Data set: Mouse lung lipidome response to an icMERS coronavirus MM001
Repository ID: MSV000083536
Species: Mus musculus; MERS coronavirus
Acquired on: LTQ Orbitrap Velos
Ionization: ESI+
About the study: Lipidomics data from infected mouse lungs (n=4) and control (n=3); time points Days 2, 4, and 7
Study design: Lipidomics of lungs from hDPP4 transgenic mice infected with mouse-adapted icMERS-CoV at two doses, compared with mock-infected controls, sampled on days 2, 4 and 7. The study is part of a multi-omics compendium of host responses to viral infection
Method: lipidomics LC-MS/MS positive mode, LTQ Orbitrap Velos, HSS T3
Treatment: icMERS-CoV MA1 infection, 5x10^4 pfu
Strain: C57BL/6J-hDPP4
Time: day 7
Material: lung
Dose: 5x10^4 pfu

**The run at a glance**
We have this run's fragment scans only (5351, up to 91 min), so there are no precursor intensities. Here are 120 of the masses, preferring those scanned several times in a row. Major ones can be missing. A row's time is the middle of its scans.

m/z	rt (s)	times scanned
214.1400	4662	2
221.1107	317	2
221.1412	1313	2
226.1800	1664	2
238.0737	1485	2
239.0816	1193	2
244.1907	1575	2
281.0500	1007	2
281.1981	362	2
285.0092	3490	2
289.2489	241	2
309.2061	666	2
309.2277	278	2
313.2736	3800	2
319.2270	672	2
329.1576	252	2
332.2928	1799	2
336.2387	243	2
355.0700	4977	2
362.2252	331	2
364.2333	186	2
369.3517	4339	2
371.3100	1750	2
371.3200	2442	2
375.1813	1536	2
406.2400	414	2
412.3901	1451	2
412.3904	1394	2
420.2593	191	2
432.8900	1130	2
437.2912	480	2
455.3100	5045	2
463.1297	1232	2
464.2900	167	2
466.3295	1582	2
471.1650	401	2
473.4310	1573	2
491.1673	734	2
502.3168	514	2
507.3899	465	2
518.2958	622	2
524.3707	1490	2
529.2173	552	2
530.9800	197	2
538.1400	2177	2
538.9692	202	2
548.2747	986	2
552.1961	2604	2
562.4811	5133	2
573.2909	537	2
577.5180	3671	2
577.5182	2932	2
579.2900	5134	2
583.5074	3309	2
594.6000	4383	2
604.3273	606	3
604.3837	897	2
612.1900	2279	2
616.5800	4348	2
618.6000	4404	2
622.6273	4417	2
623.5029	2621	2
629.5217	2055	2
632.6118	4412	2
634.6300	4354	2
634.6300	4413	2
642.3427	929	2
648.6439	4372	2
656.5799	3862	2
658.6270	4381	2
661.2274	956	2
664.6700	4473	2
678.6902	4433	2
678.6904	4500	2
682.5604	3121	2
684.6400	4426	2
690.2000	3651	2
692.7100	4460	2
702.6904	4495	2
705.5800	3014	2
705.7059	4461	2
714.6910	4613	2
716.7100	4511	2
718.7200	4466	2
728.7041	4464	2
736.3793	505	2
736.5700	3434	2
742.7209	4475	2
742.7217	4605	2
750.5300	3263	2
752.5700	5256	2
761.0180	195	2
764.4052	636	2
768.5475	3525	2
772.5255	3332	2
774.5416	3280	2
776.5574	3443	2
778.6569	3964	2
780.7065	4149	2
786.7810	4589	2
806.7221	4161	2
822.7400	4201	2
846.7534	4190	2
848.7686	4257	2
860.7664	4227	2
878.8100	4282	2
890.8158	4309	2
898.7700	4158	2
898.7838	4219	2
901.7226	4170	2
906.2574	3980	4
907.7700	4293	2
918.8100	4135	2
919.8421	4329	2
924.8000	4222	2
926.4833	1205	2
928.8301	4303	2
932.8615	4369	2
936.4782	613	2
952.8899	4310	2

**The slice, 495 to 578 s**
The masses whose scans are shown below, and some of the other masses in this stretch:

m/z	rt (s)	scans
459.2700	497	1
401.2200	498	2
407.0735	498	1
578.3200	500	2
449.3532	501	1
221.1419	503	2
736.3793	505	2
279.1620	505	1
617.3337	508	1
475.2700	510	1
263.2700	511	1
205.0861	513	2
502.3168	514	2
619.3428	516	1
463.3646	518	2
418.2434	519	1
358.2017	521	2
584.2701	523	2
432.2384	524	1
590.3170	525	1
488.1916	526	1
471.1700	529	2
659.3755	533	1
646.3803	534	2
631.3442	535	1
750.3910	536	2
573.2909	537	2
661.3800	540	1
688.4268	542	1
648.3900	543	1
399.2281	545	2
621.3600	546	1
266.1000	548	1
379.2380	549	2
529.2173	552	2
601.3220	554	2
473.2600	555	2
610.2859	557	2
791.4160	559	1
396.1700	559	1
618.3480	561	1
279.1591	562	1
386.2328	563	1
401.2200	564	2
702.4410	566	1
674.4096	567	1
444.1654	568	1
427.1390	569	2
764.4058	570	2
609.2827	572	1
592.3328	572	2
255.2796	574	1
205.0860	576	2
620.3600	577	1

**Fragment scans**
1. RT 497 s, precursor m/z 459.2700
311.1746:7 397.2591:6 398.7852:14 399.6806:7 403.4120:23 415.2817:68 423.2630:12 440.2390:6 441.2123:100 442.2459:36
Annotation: Precursor loses NH3 to 442.2459, CO2 to 415.2817.

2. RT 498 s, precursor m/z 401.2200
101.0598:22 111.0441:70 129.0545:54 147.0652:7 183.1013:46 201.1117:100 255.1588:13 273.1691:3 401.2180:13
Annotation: The ion is C20H33O8+. Likely class: Carboxylic acids and derivatives.
Peak formulas, by exact mass: 401.2180 precursor; 255.1588 C14H23O4+; 201.1117 C10H17O4+; 183.1013 C10H15O3+; 147.0652 C6H11O4+; 129.0545 C6H9O3+; 111.0441 C6H7O2+; 101.0598 C5H9O2+

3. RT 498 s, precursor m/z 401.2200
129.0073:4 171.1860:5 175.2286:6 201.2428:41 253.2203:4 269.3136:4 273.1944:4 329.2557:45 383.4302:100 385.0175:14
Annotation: The ion is C24H30N2NaO2+. Another ion of the same compound would help confirm this. Much of the strong signal is not assigned to this ion.

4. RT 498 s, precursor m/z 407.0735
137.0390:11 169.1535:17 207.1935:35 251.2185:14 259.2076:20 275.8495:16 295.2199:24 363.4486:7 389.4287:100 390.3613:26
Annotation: Ion formula probably C20H16NaO8+. Another ion of the same compound would help confirm this. Much of the strong signal is not assigned to this ion.

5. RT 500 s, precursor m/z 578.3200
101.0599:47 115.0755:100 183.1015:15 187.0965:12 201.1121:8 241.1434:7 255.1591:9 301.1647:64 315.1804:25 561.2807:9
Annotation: Likely formula C27H44O12 ([M+NH4]+, ion C27H48NO12+). Likely class: Carboxylic acids and derivatives.
Peak formulas, by exact mass: 315.1804 C16H27O6+; 301.1647 C15H25O6+; 255.1591 C14H23O4+; 241.1434 C13H21O4+; 201.1121 C10H17O4+; 187.0965 C9H15O4+; 183.1015 C10H15O3+; 115.0755 C6H11O2+; 101.0599 C5H9O2+

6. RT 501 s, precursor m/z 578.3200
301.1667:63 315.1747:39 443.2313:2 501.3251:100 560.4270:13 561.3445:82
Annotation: The ion is C27H48NO12+. A better scan would help confirm this.

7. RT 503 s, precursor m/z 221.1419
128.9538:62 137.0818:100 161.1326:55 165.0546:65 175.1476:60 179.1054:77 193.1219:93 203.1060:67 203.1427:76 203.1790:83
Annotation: Fragments with one fitting formula: 161.1326 C12H17+.

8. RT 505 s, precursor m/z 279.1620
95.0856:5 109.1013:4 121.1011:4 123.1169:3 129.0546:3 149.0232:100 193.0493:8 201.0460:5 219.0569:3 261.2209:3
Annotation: Ranked ion formulas (unconfirmed): C13H27O4S+ 0.36.

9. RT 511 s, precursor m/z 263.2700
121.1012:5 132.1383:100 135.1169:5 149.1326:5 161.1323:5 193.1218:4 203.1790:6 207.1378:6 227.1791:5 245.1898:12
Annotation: The ion at 132.1383 would be the monomer if this is a proton-bound dimer. Fragments with one fitting formula: 132.1383 C7H18NO+.

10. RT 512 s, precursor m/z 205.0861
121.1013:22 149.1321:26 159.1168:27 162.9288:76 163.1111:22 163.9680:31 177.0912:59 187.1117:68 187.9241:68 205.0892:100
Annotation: Ion formula probably C12H13O3+. The call may need more than this one scan.

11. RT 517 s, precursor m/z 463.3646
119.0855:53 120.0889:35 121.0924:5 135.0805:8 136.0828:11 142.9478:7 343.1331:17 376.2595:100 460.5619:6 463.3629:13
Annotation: Ranked ion formulas (unconfirmed): C26H47N4O3+ 0.10. Fragments with one fitting formula: 119.0855 C9H11+.

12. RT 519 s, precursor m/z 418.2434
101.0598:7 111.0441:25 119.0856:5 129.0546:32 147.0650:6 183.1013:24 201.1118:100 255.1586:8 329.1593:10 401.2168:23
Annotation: The ion is C20H36NO8+.
Peak formulas, by exact mass: 401.2168 C20H33O8+ loss of NH3; 329.1593 C16H25O7+ loss of C4H11NO; 255.1586 C14H23O4+; 201.1118 C10H17O4+; 183.1013 C10H15O3+; 147.0650 C6H11O4+; 129.0546 C6H9O3+; 119.0856 C9H11+; 111.0441 C6H7O2+; 101.0598 C5H9O2+

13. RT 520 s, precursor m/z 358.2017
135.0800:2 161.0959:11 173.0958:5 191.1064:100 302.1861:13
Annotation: Likely Bisphenol A diglycidyl ether, CC(C)(c1ccc(OCC2CO2)cc1)c1ccc(OCC2CO2)cc1 (C21H24O4, [M+NH4]+). Likely class: Benzene and substituted derivatives.
Possible structures for C21H24O4 [M+NH4]+ (probability): Bisphenol A diglycidyl ether, CC(C)(c1ccc(OCC2CO2)cc1)c1ccc(OCC2CO2)cc1 (89%); other (11%)
Peak formulas, by exact mass: 302.1861 C19H26O3+•; 191.1064 C12H15O2+ (piece *C(C)(C)c1ccc(OCC2CO2)cc1); 173.0958 C12H13O+; 161.0959 C11H13O+

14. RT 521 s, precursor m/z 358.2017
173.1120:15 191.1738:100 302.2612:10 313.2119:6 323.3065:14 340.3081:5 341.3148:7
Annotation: The ion is C21H28NO4+. A better scan would help confirm this. Much of the strong signal is not assigned to this ion.

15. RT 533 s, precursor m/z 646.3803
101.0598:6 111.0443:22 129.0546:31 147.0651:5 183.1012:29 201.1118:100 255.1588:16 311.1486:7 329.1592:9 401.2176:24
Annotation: Ion formula probably C32H56NO12+.
Possible structures for C32H52O12 [M+NH4]+ (probability): O=C1CCCCCCC(=O)OCCCCOC(=O)CCCCC(=O)OCCCCOC(=O)CCCCC(=O)OCCCCO1 (in silico) (10%); other (90%)
Peak formulas, by exact mass: 401.2176 C20H33O8+; 329.1592 C16H25O7+; 311.1486 C16H23O6+; 255.1588 C14H23O4+; 201.1118 C10H17O4+; 183.1012 C10H15O3+; 147.0651 C6H11O4+; 129.0546 C6H9O3+; 111.0443 C6H7O2+; 101.0598 C5H9O2+

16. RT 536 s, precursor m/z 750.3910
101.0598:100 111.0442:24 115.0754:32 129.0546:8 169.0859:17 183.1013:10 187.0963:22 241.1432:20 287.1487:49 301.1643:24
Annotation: Likely formula C35H56O16 ([M+NH4]+, ion C35H60NO16+).
Peak formulas, by exact mass: 301.1643 C15H25O6+; 287.1487 C14H23O6+; 241.1432 C13H21O4+; 187.0963 C9H15O4+; 183.1013 C10H15O3+; 169.0859 C9H13O3+; 129.0546 C6H9O3+; 115.0754 C6H11O2+; 111.0442 C6H7O2+; 101.0598 C5H9O2+

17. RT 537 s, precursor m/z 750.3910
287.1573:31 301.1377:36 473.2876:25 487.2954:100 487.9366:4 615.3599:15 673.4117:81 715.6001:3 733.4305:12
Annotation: The ion is C35H60NO16+. A better scan would help confirm this.

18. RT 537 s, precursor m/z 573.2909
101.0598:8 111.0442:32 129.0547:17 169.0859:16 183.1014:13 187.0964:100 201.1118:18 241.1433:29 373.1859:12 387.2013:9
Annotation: Likely formula C28H44O12 ([M+H]+, ion C28H45O12+).
Peak formulas, by exact mass: 387.2013 C19H31O8+; 373.1859 C18H29O8+; 241.1433 C13H21O4+; 201.1118 C10H17O4+; 187.0964 C9H15O4+; 183.1014 C10H15O3+; 169.0859 C9H13O3+; 129.0547 C6H9O3+; 111.0442 C6H7O2+; 101.0598 C5H9O2+

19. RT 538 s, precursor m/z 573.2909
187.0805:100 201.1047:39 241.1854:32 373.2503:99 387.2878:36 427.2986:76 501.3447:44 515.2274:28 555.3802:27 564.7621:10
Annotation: The ion is C28H45O12+. A better scan would help confirm this. Much of the strong signal is not assigned to this ion.

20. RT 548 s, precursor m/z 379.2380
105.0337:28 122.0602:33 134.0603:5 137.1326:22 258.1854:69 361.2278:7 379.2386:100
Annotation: The ion is C24H31N2O2+. Likely class: Benzene and substituted derivatives.
Peak formulas, by exact mass: 379.2386 precursor; 361.2278 C24H29N2O+ loss of H2O; 258.1854 C17H24NO+; 137.1326 C10H17+; 134.0603 C8H8NO+; 122.0602 C7H8NO+; 105.0337 C7H5O+

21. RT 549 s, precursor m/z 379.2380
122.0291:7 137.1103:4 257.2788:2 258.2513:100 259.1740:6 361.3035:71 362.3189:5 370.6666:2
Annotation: The ion is C24H31N2O2+. A better scan would help confirm this. Much of the strong signal is not assigned to this ion.

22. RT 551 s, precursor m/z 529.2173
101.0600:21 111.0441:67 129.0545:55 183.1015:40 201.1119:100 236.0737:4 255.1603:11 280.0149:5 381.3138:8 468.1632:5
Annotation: Ranked ion formulas (unconfirmed): C27H33N2O9+ 0.17.

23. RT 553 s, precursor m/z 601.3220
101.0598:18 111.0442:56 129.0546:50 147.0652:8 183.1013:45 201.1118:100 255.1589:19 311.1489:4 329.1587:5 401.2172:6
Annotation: Likely (AA-BD)3 cyclic, O=C1CCCCC(=O)OCCCCOC(=O)CCCCC(=O)OCCCCOC(=O)CCCCC(=O)OCCCCO1 (C30H48O12, [M+H]+). Likely class: Carboxylic acids and derivatives.
Possible structures for C30H48O12 [M+H]+ (probability): (AA-BD)3 cyclic, O=C1CCCCC(=O)OCCCCOC(=O)CCCCC(=O)OCCCCOC(=O)CCCCC(=O)OCCCCO1 (81%); other (19%)
Peak formulas, by exact mass: 401.2172 C20H33O8+; 329.1587 C16H25O7+; 255.1589 C14H23O4+; 201.1118 C10H17O4+; 183.1013 C10H15O3+; 147.0652 C6H11O4+; 129.0546 C6H9O3+; 111.0442 C6H7O2+; 101.0598 C5H9O2+

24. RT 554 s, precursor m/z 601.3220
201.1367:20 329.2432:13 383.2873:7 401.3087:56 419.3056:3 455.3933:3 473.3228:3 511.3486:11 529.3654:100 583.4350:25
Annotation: The ion is C30H49O12+. A better scan would help confirm this. Much of the strong signal is not assigned to this ion.

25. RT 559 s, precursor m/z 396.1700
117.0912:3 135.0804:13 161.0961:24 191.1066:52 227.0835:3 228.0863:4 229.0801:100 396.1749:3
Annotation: Unassigned.

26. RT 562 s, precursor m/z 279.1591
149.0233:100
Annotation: Likely formula C16H22O4 ([M+H]+, ion C16H23O4+). Likely class: Benzene and substituted derivatives.
Peak formulas, by exact mass: 149.0233 C8H5O3+

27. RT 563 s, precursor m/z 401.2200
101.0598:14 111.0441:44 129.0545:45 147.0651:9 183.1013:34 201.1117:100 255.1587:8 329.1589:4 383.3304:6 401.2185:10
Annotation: The ion is C20H33O8+. Likely class: Carboxylic acids and derivatives.
Peak formulas, by exact mass: 401.2185 precursor; 255.1587 C14H23O4+; 201.1117 C10H17O4+; 183.1013 C10H15O3+; 147.0651 C6H11O4+; 129.0545 C6H9O3+; 111.0441 C6H7O2+; 101.0598 C5H9O2+

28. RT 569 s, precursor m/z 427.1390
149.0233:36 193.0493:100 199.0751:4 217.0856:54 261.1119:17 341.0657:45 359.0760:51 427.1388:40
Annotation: Likely formula C23H22O8 ([M+H]+, ion C23H23O8+).
Peak formulas, by exact mass: 427.1388 precursor; 359.0760 C18H15O8+ loss of C5H8; 341.0657 C18H13O7+ loss of C5H10O; 261.1119 C15H17O4+; 217.0856 C13H13O3+; 193.0493 C10H9O4+; 149.0233 C8H5O3+

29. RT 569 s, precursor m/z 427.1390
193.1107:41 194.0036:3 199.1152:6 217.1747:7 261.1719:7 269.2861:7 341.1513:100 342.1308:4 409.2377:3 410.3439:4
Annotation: Ion formula probably C23H23O8+. A better scan would help confirm this. Much of the strong signal is not assigned to this ion.

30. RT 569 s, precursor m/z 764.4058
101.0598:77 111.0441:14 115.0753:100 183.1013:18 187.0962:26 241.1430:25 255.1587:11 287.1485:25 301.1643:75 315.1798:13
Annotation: Ion formula probably C36H62NO16+.
Peak formulas, by exact mass: 315.1798 C16H27O6+; 301.1643 C15H25O6+; 287.1485 C14H23O6+; 255.1587 C14H23O4+; 241.1430 C13H21O4+; 187.0962 C9H15O4+; 183.1013 C10H15O3+; 115.0753 C6H11O2+; 111.0441 C6H7O2+; 101.0598 C5H9O2+

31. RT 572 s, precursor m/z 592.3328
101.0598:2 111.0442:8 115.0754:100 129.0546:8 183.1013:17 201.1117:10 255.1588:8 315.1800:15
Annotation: Likely formula C28H46O12 ([M+NH4]+, ion C28H50NO12+). Likely class: Carboxylic acids and derivatives.
Possible structures for C28H46O12 [M+NH4]+ (probability): CC(=O)OCCCCOC(=O)CCCCC(=O)OCCCCOC(=O)CCCCC(=O)OCCCCOC(C)=O (in silico) (12%); other (88%)
Peak formulas, by exact mass: 315.1800 C16H27O6+; 255.1588 C14H23O4+; 201.1117 C10H17O4+; 183.1013 C10H15O3+; 129.0546 C6H9O3+; 115.0754 C6H11O2+; 111.0442 C6H7O2+

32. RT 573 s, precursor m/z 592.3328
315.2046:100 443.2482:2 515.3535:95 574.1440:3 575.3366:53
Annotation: The ion is C28H50NO12+. A better scan would help confirm this. Much of the strong signal is not assigned to this ion.

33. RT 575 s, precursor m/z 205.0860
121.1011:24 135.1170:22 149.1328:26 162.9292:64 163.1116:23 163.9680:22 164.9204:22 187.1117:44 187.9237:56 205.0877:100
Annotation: Ion formula probably C12H13O3+. The call may need more than this one scan.

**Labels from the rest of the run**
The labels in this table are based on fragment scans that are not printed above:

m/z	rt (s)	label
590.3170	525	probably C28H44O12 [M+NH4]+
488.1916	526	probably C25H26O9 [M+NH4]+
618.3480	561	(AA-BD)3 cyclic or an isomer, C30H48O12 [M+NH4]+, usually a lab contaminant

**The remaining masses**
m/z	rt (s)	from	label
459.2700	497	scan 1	unknown
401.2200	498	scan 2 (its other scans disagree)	C20H33O8+
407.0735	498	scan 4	tentatively C20H16NaO8+ (the spectrum may be mixed)
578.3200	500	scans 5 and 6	probably C27H44O12 [M+NH4]+
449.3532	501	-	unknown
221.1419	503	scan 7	unknown
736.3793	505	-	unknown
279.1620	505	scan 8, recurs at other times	unknown (perhaps background, or a peak's tail)
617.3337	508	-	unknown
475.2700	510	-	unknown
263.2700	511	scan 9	unknown
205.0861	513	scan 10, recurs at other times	tentatively C12H13O3+ (perhaps background, or a peak's tail)
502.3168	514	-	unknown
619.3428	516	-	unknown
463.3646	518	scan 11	unknown
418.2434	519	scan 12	C20H36NO8+
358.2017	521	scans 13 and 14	likely Bisphenol A diglycidyl ether, C21H24O4 [M+NH4]+, usually a lab contaminant
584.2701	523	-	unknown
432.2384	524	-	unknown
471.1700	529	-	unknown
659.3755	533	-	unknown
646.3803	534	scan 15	tentatively C32H56NO12+
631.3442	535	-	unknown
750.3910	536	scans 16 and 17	probably C35H56O16 [M+NH4]+
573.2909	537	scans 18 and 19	probably C28H44O12 [M+H]+
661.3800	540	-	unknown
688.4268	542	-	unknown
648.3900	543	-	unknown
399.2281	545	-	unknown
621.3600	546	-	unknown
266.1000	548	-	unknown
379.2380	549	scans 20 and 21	C24H31N2O2+
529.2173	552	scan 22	unknown
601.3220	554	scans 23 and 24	likely (AA-BD)3 cyclic, C30H48O12 [M+H]+, usually a lab contaminant
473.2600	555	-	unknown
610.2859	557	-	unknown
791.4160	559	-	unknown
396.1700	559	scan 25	unknown
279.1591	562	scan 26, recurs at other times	probably C16H22O4 [M+H]+ (perhaps background, or a peak's tail)
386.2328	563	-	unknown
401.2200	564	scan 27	C20H33O8+
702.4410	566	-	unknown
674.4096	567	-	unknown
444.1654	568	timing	probably [M+NH4]+ of the molecule that gives 427.1390 (C23H22O8)
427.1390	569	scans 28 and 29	probably C23H22O8 [M+H]+
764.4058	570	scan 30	tentatively C36H62NO16+
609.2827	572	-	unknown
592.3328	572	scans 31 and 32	probably C28H46O12 [M+NH4]+
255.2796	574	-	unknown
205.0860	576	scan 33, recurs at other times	tentatively C12H13O3+ (perhaps background, or a peak's tail)
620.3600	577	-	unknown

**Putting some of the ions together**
- At 569 s, 2 masses probably come from one molecule, C23H22O8: 427.1390 [M+H]+ and 444.1654 [M+NH4]+.